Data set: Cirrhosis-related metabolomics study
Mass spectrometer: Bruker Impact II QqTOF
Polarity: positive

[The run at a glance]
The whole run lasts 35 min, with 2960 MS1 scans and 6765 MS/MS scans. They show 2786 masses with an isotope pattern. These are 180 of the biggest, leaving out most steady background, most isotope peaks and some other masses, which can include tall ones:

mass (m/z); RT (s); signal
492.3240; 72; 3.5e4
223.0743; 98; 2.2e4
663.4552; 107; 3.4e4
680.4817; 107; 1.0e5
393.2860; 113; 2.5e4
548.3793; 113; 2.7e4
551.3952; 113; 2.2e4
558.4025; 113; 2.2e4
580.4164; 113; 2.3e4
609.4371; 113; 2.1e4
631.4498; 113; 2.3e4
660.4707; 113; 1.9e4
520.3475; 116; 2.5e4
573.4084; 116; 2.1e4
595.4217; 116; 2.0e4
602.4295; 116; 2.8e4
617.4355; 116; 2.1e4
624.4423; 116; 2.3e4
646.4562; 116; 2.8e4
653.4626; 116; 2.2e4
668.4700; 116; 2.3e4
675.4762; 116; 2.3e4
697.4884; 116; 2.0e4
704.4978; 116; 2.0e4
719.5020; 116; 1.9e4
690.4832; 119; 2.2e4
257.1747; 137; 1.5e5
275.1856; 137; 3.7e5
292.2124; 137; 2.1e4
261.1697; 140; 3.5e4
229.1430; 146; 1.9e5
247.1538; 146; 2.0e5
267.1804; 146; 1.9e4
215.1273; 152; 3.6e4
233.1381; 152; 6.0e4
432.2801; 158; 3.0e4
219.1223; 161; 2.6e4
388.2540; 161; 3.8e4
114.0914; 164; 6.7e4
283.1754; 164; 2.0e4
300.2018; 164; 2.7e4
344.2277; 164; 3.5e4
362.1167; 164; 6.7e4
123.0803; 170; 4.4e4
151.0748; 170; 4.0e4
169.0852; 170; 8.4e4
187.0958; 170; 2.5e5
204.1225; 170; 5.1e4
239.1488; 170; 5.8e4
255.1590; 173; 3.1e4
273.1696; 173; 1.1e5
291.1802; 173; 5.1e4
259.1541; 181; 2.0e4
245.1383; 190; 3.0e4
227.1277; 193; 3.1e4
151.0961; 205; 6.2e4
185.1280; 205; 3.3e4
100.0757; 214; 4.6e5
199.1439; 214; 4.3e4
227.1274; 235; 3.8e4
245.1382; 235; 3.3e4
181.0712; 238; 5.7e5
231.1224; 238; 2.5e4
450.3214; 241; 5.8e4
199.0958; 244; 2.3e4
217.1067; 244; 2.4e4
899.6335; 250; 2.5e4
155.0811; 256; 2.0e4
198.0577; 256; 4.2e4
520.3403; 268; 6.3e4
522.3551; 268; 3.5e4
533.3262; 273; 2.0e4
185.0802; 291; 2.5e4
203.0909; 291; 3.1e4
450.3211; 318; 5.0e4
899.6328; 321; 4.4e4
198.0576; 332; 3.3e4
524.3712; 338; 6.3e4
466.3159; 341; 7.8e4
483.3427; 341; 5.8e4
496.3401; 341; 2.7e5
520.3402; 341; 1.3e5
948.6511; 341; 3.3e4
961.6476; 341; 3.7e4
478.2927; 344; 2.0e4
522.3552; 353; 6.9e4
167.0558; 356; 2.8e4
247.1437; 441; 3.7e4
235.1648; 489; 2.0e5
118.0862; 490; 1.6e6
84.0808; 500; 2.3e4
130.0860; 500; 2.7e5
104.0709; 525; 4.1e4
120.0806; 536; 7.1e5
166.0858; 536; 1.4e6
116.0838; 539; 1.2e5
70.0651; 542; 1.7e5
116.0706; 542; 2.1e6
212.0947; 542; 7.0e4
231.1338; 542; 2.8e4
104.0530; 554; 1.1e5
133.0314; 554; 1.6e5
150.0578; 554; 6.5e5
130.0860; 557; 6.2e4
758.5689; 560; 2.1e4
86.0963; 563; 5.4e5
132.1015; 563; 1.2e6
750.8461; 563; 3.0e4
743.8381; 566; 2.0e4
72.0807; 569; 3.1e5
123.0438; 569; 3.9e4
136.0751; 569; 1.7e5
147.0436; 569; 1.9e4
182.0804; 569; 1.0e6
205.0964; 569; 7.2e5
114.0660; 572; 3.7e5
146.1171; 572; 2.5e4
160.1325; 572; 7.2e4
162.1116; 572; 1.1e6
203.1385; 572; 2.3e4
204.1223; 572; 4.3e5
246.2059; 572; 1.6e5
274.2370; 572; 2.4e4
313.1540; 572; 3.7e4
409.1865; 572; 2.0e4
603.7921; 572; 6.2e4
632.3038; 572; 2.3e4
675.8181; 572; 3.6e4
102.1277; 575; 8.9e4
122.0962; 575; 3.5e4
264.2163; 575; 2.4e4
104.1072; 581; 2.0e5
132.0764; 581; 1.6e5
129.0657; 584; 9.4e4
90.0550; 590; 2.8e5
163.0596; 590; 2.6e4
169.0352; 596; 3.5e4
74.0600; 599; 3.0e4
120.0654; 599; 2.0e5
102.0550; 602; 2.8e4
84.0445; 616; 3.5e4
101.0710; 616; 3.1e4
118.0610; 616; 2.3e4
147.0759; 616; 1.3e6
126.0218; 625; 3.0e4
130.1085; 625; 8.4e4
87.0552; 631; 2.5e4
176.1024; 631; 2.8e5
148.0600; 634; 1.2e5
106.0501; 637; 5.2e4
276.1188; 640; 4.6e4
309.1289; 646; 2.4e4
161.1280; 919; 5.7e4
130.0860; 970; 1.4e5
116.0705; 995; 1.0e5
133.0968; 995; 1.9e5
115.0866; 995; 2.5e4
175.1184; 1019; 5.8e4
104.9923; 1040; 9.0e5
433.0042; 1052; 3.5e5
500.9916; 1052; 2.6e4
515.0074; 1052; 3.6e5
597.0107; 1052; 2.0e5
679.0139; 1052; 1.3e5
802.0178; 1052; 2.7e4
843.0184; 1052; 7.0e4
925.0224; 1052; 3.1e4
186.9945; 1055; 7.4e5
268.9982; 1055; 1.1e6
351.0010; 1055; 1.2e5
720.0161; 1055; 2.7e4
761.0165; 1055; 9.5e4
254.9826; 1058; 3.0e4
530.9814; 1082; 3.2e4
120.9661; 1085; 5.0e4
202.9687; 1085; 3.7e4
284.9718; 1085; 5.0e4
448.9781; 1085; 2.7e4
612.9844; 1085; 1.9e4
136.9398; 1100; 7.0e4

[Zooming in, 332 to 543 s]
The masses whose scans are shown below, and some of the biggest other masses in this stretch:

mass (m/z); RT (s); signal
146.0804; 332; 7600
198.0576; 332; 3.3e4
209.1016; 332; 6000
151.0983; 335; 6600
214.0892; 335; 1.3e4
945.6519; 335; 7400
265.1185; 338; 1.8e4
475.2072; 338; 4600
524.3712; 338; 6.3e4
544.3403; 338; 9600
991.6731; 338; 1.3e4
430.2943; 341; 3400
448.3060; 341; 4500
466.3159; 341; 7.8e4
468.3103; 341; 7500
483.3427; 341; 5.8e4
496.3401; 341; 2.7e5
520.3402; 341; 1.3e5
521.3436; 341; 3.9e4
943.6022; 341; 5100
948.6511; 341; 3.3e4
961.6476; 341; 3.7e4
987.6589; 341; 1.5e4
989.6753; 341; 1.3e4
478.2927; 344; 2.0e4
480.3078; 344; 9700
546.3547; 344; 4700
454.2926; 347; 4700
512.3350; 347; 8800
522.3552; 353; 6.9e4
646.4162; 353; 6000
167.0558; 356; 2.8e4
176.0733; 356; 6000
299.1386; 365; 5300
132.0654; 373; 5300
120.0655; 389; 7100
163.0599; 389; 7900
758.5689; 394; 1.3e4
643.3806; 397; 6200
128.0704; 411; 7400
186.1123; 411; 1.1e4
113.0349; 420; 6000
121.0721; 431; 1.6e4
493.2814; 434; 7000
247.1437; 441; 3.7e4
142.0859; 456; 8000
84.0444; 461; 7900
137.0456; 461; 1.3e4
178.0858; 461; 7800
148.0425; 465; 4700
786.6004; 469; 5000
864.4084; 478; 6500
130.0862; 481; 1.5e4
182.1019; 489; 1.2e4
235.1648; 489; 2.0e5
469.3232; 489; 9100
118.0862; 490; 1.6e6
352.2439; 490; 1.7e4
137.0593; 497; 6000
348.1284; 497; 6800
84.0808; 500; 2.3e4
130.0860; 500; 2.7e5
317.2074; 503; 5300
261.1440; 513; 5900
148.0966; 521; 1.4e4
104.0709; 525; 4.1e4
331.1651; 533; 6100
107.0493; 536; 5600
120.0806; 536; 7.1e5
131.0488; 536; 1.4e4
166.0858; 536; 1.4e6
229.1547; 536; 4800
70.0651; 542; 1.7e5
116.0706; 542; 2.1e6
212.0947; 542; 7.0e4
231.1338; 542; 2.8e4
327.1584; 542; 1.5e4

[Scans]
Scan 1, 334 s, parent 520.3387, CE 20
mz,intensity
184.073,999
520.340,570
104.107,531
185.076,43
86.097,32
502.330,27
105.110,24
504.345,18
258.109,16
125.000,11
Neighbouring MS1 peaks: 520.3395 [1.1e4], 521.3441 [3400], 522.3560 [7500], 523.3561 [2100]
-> Level 3: LPC 18:2 | C26H50NO7P | [M+H]+.
Annotated peaks: 520.340 C26H51NO7P+ precursor; 184.073 C5H15NO4P+; 104.107 C5H14NO+

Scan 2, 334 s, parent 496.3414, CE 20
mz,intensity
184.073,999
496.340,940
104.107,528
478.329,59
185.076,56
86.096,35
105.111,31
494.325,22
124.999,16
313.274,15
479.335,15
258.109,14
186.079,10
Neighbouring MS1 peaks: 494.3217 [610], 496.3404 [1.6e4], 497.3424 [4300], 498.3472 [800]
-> lysophosphatidylcholine; LPC 16:0; C24H50NO7P; [M+H]+. Branching and the place of the chain on the backbone are not determined.
Annotated peaks: 496.340 C24H51NO7P+ precursor; 478.329 C24H49NO6P+ (loss of H2O); 184.073 C5H15NO4P+; 104.107 C5H14NO+

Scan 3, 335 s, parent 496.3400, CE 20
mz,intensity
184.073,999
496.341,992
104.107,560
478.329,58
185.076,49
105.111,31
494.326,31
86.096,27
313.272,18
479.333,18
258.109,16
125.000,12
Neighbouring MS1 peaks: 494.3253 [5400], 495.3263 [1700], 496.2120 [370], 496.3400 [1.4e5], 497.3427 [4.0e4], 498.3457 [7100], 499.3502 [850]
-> Lipid: LPC 16:0 (C24H50NO7P, [M+H]+). Branching and the place of the chain on the backbone are not determined.
Annotated peaks: 496.341 C24H51NO7P+ precursor; 478.329 C24H49NO6P+ (loss of H2O); 184.073 C5H15NO4P+; 104.107 C5H14NO+

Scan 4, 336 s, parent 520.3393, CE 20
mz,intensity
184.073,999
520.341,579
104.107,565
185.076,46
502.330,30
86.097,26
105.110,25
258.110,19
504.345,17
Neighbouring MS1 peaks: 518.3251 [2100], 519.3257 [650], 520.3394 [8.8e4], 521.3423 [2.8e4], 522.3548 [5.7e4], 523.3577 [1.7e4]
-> Level 3: LPC 18:2 | C26H50NO7P | [M+H]+.
Annotated peaks: 520.341 C26H51NO7P+ precursor; 184.073 C5H15NO4P+; 104.107 C5H14NO+

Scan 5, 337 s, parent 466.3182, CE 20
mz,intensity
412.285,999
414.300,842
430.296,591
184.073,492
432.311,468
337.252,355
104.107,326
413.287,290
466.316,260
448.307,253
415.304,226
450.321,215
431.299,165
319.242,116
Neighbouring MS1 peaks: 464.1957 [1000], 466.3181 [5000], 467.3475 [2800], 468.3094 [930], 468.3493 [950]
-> Mass differences fit H2O to 448.307, 2 H2O to 430.296, 3 H2O to 412.285. Formula candidates: C26H44NO6+ 0.71. Assuming C26H44NO6+: fragment formulas: 448.307 C26H42NO5+, 430.296 C26H40NO4+, 412.285 C26H38NO3+, 337.252 C24H33O+, 319.242 C24H31+, 104.107 C5H14NO+. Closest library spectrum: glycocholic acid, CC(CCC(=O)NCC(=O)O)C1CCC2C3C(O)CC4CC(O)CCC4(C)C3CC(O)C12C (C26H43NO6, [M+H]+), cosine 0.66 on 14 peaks; too weak to name it.

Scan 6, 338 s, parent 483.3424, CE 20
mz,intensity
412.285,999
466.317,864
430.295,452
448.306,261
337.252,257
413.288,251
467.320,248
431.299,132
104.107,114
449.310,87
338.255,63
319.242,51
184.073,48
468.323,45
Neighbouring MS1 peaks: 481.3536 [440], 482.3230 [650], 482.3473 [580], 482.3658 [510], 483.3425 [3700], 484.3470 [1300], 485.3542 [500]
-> The ion is C26H47N2O6+. Estimated probability 1.00. Likely class: Steroids and steroid derivatives.
Annotated peaks: 466.317 C26H44NO6+ (loss of NH3); 448.306 C26H42NO5+ (loss of H2O + NH3); 430.295 C26H40NO4+ (loss of 2 H2O + NH3); 412.285 C26H38NO3+; 319.242 C24H31+; 104.107 C5H14NO+

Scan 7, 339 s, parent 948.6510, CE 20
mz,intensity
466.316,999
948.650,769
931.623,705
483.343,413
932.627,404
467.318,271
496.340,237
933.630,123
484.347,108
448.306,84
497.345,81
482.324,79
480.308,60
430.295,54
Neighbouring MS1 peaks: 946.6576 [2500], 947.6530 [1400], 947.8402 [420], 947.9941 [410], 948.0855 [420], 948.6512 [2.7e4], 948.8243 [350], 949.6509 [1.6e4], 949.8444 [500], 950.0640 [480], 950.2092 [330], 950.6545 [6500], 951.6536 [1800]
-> Elutes with scan 6, and the two masses fit one molecule, C26H43NO6, as [M+NH4]+ there and [2M+NH4]+ here. Likely glycocholic acid, CC(CCC(=O)NCC(=O)O)C1CCC2C3C(O)CC4CC(O)CCC4(C)C3CC(O)C12C (C26H43NO6, [2M+NH4]+). Estimated probability 0.85. Likely class: Steroids and steroid derivatives. This ion alone may not settle the call.
Annotated peaks: 948.650 C52H90N3O12+ precursor; 932.627 C51H86N3O12+ (loss of CH4); 931.623 C52H87N2O12+ (loss of NH3)

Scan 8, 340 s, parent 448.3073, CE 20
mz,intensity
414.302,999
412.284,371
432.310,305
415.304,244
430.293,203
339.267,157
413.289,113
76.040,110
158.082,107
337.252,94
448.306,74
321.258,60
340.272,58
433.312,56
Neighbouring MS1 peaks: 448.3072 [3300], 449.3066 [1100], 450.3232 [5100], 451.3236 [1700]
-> Comes out with scan 7, and together they fit one molecule, C26H43NO6, as [2M+NH4]+ there and [M+H-H2O]+ here. So this ion is probably C26H42NO5+.

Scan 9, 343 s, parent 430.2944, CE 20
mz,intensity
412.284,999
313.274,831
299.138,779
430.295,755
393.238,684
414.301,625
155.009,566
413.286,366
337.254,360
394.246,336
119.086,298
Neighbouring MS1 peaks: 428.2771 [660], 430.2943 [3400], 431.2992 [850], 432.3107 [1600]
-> Appears at about the same time as scan 7, and together they fit one molecule, C26H43NO6, as [2M+NH4]+ there and [M+H-2H2O]+ here. The ion is then C26H40NO4+.

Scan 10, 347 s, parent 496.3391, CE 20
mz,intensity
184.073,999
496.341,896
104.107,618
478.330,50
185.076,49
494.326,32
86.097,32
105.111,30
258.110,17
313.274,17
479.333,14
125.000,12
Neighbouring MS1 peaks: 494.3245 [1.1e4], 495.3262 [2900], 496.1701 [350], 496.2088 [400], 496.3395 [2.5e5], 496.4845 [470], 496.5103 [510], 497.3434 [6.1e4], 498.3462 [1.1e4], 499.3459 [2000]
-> LPC 16:0, C24H50NO7P, [M+H]+; lysophosphatidylcholine by its class-specific fragments.
Annotated peaks: 496.341 C24H51NO7P+ precursor; 478.330 C24H49NO6P+ (loss of H2O); 184.073 C5H15NO4P+; 104.107 C5H14NO+

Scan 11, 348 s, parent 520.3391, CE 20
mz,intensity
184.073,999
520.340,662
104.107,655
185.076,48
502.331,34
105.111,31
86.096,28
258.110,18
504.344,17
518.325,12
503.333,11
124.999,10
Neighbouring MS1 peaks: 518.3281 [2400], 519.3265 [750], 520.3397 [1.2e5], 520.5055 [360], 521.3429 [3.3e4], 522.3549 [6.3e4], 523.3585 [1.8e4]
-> Fragments are those of a lysophosphatidylcholine. Mass fits LPC 18:2, C26H50NO7P, as [M+H]+.
Annotated peaks: 520.340 C26H51NO7P+ precursor; 184.073 C5H15NO4P+; 104.107 C5H14NO+

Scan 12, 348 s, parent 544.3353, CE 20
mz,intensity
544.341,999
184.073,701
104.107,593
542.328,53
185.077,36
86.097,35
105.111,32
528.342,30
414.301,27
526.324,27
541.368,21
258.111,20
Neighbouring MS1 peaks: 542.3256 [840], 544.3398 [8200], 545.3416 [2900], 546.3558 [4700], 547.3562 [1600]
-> Probably LPC 20:4, C28H50NO7P, as [M+H]+. Estimated probability 0.90.
Annotated peaks: 544.341 C28H51NO7P+ precursor; 184.073 C5H15NO4P+; 104.107 C5H14NO+; 86.097 C5H12N+

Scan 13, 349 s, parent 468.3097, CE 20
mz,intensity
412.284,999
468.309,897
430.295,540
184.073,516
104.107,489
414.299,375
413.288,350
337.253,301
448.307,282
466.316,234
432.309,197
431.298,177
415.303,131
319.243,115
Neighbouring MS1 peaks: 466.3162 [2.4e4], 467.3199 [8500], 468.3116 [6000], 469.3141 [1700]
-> [M+H]+ of LPC 14:0, C22H46NO7P (rule-based lipid annotation).
Annotated peaks: 468.309 C22H47NO7P+ precursor; 430.295 C19H45NO7P+ (loss of C3H2); 414.299 C19H45NO6P+ (loss of C3H2O); 412.284 C19H43NO6P+ (loss of C3H4O); 184.073 C5H15NO4P+; 104.107 C5H14NO+

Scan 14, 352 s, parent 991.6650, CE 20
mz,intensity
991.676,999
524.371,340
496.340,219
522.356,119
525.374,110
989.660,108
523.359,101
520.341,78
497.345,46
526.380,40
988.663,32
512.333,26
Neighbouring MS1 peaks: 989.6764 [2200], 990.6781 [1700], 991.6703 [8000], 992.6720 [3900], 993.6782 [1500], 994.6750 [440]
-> Best ion formula, uncertain: C48H101N2O14P2+. This ion alone may not settle the call.

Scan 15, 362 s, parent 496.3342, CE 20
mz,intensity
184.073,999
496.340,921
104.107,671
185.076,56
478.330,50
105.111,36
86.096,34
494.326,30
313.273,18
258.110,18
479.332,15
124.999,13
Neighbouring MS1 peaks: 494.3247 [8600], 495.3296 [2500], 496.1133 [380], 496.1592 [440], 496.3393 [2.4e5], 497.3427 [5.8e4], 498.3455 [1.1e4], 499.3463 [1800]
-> The ion is C24H51NO7P+. Estimated probability 0.99.
Annotated peaks: 496.340 C24H51NO7P+ precursor; 478.330 C24H49NO6P+ (loss of H2O); 184.073 C5H15NO4P+; 104.107 C5H14NO+

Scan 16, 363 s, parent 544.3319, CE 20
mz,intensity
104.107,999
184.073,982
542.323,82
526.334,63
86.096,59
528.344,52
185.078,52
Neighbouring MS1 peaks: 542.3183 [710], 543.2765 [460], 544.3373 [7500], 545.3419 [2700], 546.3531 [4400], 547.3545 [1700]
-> Lipid LPC 20:4 (C28H50NO7P, [M+H]+); chains and positions are not fixed. Estimated probability 0.91.
Annotated peaks: 526.334 C28H49NO6P+ (loss of H2O); 184.073 C5H15NO4P+; 104.107 C5H14NO+; 86.096 C5H12N+

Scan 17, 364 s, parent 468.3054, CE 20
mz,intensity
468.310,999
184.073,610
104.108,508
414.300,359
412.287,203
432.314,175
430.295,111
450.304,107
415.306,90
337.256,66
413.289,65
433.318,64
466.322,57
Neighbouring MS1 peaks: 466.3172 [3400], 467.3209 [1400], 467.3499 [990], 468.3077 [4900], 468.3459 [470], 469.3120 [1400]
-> LPC 14:0, C22H46NO7P, [M+H]+; lysophosphatidylcholine by its class-specific fragments. The spectrum gives chain length, not branching or attachment site.
Annotated peaks: 468.310 C22H47NO7P+ precursor; 430.295 C19H45NO7P+ (loss of C3H2); 414.300 C19H45NO6P+ (loss of C3H2O); 412.287 C19H43NO6P+ (loss of C3H4O); 184.073 C5H15NO4P+; 104.108 C5H14NO+

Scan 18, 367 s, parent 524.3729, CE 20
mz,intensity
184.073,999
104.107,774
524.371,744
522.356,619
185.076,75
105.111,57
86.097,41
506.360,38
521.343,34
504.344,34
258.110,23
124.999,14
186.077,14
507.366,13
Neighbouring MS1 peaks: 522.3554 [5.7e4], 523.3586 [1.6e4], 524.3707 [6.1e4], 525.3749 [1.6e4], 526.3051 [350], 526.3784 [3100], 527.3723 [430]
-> [M+H]+ of LPC 18:0, C26H54NO7P (rule-based lipid annotation).
Annotated peaks: 524.371 C26H55NO7P+ precursor; 184.073 C5H15NO4P+; 104.107 C5H14NO+; 86.097 C5H12N+

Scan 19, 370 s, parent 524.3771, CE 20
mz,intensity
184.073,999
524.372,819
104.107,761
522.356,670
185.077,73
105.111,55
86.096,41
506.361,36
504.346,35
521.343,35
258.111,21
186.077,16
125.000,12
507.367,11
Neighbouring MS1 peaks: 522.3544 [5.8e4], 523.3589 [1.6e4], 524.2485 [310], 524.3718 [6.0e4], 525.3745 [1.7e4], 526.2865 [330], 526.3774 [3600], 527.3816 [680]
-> The ion is C26H55NO7P+. Estimated probability 1.00. Likely class: Glycerophospholipids.
Annotated peaks: 524.372 C26H55NO7P+ precursor; 184.073 C5H15NO4P+; 104.107 C5H14NO+; 86.096 C5H12N+

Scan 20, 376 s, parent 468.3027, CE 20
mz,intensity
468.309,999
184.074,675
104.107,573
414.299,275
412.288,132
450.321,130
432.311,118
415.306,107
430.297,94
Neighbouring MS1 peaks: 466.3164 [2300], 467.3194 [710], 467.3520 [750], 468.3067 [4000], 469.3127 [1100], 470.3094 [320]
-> The ion is C22H47NO7P+. Estimated probability 1.00.
Annotated peaks: 468.309 C22H47NO7P+ precursor; 430.297 C19H45NO7P+ (loss of C3H2); 414.299 C19H45NO6P+ (loss of C3H2O); 184.074 C5H15NO4P+; 104.107 C5H14NO+

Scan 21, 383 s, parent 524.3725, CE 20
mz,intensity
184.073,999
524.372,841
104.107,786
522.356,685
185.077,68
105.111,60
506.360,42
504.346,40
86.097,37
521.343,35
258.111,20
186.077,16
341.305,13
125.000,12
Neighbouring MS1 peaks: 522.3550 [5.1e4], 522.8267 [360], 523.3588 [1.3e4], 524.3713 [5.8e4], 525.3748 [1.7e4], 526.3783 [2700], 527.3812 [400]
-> [M+H]+ of LPC 18:0, C26H54NO7P (rule-based lipid annotation).
Annotated peaks: 524.372 C26H55NO7P+ precursor; 506.360 C26H53NO6P+ (loss of H2O); 184.073 C5H15NO4P+; 104.107 C5H14NO+

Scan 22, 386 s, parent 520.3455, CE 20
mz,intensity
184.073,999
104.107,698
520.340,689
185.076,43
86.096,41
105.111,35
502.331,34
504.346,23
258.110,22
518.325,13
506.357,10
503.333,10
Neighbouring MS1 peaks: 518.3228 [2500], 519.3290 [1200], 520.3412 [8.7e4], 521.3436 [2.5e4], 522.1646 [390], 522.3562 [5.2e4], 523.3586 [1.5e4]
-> Ion C26H51NO7P+, likely [M+H]+ of C26H50NO7P; structure open. Estimated probability 0.81. Likely class: Glycerophospholipids. A better scan would help confirm this.
Annotated peaks: 520.340 C26H51NO7P+ precursor; 184.073 C5H15NO4P+; 104.107 C5H14NO+; 86.096 C5H12N+

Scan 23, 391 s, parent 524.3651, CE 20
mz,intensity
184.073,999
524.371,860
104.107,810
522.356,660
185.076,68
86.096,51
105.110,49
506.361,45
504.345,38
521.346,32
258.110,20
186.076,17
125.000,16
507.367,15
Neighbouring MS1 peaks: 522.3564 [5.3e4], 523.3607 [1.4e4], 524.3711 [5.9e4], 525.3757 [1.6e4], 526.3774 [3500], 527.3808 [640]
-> The ion is C26H55NO7P+. A better scan would help confirm this. Estimated probability 0.91.
Annotated peaks: 524.371 C26H55NO7P+ precursor; 506.361 C26H53NO6P+ (loss of H2O); 184.073 C5H15NO4P+; 104.107 C5H14NO+; 86.096 C5H12N+

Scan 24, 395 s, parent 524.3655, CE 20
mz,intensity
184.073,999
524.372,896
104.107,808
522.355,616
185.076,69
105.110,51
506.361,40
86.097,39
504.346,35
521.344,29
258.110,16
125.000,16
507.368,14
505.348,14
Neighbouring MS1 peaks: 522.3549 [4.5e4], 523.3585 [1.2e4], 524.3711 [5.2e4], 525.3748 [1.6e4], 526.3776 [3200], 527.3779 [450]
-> The ion is C26H55NO7P+. A better scan would help confirm this. Estimated probability 0.96.
Annotated peaks: 524.372 C26H55NO7P+ precursor; 506.361 C26H53NO6P+ (loss of H2O); 184.073 C5H15NO4P+; 104.107 C5H14NO+

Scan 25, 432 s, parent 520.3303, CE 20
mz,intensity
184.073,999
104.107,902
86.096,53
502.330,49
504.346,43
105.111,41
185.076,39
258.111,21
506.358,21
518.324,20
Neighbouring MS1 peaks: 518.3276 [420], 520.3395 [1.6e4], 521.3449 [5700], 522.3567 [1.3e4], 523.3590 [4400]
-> Small ions: 104.107 C5H14NO+, 86.096 C5H12N+. Often a marker: 104.107 (choline); isomers are possible.

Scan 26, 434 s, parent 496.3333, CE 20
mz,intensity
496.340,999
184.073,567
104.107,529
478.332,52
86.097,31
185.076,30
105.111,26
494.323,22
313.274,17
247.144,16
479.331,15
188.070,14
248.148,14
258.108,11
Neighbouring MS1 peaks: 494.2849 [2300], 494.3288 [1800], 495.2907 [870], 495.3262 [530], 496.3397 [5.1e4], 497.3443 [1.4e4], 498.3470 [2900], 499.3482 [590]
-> The ion is C24H51NO7P+. Estimated probability 1.00.
Annotated peaks: 496.340 C24H51NO7P+ precursor; 478.332 C24H49NO6P+ (loss of H2O); 184.073 C5H15NO4P+; 104.107 C5H14NO+; 86.097 C5H12N+

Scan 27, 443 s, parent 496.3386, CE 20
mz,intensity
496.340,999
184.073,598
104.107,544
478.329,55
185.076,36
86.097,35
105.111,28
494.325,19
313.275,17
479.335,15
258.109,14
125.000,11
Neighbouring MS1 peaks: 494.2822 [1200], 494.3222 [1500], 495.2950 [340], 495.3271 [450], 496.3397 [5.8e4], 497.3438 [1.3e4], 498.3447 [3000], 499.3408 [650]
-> lysophosphatidylcholine; LPC 16:0; C24H50NO7P; [M+H]+. Branching and the place of the chain on the backbone are not determined.
Annotated peaks: 496.340 C24H51NO7P+ precursor; 478.329 C24H49NO6P+ (loss of H2O); 184.073 C5H15NO4P+; 104.107 C5H14NO+; 86.097 C5H12N+

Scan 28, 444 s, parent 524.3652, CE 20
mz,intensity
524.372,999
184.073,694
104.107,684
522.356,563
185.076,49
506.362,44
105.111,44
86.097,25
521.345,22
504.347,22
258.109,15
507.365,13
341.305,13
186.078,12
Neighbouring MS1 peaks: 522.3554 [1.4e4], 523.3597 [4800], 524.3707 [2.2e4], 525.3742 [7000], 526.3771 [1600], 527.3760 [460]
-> The ion is C26H55NO7P+. Estimated probability 0.96. Likely class: Glycerophospholipids. A better scan would help confirm this.
Annotated peaks: 524.372 C26H55NO7P+ precursor; 506.362 C26H53NO6P+ (loss of H2O); 184.073 C5H15NO4P+; 104.107 C5H14NO+

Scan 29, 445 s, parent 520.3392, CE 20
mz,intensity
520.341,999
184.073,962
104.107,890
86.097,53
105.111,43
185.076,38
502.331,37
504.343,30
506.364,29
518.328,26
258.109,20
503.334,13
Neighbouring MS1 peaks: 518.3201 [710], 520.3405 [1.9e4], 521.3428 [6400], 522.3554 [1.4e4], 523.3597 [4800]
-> [M+H]+ of LPC 18:2, C26H50NO7P (rule-based lipid annotation). Double-bond position and branching are not determined.
Annotated peaks: 520.341 C26H51NO7P+ precursor; 184.073 C5H15NO4P+; 104.107 C5H14NO+; 86.097 C5H12N+

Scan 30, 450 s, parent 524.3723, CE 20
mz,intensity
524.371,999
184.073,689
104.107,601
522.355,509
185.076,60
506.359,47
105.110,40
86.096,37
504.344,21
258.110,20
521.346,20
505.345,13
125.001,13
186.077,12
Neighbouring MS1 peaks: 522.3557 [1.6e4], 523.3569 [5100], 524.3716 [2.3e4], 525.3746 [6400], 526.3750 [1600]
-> [M+H]+ of LPC 18:0, C26H54NO7P (rule-based lipid annotation). Branching and the place of the chain on the backbone are not determined.
Annotated peaks: 524.371 C26H55NO7P+ precursor; 506.359 C26H53NO6P+ (loss of H2O); 184.073 C5H15NO4P+; 104.107 C5H14NO+; 86.096 C5H12N+

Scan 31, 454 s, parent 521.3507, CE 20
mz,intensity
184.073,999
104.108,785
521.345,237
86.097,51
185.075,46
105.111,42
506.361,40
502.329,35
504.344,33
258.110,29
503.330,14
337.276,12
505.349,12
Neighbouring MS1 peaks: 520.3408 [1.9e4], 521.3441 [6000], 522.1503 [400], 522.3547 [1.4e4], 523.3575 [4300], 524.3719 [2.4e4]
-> Small ions: 104.108 C5H14NO+, 86.097 C5H12N+. Often a marker: 104.108 (choline); isomers are possible.

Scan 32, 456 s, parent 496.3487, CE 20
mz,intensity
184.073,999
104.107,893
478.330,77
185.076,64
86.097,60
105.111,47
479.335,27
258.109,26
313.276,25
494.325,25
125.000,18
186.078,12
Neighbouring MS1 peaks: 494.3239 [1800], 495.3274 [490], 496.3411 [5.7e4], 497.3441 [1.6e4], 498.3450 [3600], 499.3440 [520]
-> Small ions: 104.107 C5H14NO+, 86.097 C5H12N+. Often a marker: 104.107 (choline); isomers are possible.

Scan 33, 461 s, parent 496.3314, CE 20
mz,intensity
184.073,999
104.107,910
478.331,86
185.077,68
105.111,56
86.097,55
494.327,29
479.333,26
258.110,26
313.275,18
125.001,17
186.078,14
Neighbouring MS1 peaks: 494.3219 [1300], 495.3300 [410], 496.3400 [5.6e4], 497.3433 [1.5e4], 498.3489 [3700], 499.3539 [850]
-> Small ions: 104.107 C5H14NO+, 86.097 C5H12N+. Often a marker: 104.107 (choline); isomers are possible.

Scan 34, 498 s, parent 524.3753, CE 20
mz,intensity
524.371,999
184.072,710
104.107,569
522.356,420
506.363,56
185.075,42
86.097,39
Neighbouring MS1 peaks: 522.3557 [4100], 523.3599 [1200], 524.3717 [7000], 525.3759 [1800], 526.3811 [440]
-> [M+H]+ of LPC 18:0, C26H54NO7P; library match, given at the level the spectrum supports. The spectrum gives chain length, not branching or attachment site.
Annotated peaks: 524.371 C26H55NO7P+ precursor; 506.363 C26H53NO6P+ (loss of H2O); 184.072 C5H15NO4P+; 104.107 C5H14NO+; 86.097 C5H12N+

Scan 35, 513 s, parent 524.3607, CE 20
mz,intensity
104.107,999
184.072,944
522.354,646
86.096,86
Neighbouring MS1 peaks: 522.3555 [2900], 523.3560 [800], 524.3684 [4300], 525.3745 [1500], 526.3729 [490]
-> Best ion formula, uncertain: C26H53NO7P+. What was isolated is the M+2 isotope of that ion. Estimated probability 0.65.

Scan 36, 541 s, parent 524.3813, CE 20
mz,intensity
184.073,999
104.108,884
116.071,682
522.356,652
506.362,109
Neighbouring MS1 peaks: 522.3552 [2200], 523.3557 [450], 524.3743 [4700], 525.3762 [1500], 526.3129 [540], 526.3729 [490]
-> Small ions: 116.071 C5H10NO2+, 104.108 C5H14NO+. Often a marker: 104.108 (choline); isomers are possible. Formula candidates: C30H54NO4S+ 0.08.

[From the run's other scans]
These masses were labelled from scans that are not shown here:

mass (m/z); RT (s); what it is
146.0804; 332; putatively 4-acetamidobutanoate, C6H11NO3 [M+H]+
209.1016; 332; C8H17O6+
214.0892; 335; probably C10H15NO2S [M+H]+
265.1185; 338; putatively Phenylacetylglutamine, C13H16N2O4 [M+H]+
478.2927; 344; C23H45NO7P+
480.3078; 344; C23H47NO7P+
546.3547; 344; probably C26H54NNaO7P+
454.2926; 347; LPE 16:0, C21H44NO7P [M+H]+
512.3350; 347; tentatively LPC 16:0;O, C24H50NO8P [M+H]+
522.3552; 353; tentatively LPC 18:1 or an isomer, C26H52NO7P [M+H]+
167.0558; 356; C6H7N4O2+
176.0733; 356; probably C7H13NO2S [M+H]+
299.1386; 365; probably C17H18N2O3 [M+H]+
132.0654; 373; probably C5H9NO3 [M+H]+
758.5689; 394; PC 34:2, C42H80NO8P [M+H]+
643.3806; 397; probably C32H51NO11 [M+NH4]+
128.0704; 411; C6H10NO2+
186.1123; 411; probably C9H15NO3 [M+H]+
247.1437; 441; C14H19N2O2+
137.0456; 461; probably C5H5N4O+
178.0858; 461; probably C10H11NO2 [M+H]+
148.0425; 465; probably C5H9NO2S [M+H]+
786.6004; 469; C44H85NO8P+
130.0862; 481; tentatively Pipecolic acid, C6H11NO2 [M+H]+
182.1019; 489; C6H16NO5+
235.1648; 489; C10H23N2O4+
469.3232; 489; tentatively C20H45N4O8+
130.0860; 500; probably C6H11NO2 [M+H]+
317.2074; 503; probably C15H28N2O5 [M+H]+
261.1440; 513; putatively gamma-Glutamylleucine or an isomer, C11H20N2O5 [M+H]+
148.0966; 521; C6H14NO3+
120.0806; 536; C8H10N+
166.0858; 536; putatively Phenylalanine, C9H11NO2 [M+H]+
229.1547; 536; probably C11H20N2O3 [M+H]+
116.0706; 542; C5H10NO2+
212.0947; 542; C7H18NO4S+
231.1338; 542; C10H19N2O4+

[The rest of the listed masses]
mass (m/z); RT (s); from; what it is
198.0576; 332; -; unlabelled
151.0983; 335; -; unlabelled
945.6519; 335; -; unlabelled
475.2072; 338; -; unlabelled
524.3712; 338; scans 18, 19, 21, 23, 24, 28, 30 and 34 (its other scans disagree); LPC 18:0, C26H54NO7P [M+H]+
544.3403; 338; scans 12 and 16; likely LPC 20:4, C28H50NO7P [M+H]+
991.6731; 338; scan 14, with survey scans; probably an isotope peak of 989.6753, and not the ion that its scan alone suggests
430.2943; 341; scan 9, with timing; probably [M+H-2H2O]+ of the molecule that gives 948.6511 (likely glycocholic acid)
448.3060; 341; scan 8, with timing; probably [M+H-H2O]+ of the molecule that gives 948.6511 (likely glycocholic acid)
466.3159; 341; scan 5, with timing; probably [M+H]+ of the molecule that gives 948.6511 (likely glycocholic acid)
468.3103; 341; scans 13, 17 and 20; LPC 14:0, C22H46NO7P [M+H]+
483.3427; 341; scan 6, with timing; probably [M+NH4]+ of the molecule that gives 948.6511 (likely glycocholic acid)
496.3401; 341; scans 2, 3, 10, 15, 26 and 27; LPC 16:0, C24H50NO7P [M+H]+
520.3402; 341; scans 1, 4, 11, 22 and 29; LPC 18:2, C26H50NO7P [M+H]+
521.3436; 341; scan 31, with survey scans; probably an isotope peak of 520.3402
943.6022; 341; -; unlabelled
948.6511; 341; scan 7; likely glycocholic acid, C26H43NO6 [2M+NH4]+
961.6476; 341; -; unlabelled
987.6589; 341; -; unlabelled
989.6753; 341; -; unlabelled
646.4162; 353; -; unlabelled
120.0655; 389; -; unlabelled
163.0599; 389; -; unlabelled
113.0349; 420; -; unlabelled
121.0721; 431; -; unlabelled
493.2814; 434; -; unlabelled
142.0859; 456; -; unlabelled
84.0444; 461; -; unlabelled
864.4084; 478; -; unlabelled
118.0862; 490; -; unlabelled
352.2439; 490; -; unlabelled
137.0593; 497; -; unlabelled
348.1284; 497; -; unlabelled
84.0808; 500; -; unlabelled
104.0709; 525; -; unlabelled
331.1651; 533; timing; probably [2M+H]+ of the molecule that gives 166.0858 (putatively Phenylalanine)
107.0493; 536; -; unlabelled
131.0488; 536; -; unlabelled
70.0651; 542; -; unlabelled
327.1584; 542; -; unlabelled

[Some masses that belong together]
- At 341 s, 5 masses probably come from one molecule, likely glycocholic acid (C26H43NO6): 948.6511 [2M+NH4]+, 466.3159 [M+H]+, 483.3427 [M+NH4]+, 448.3060 [M+H-H2O]+ and 430.2943 [M+H-2H2O]+.
- At 536 s, 2 masses probably come from one molecule, putatively Phenylalanine (C9H11NO2): 166.0858 [M+H]+ and 331.1651 [2M+H]+.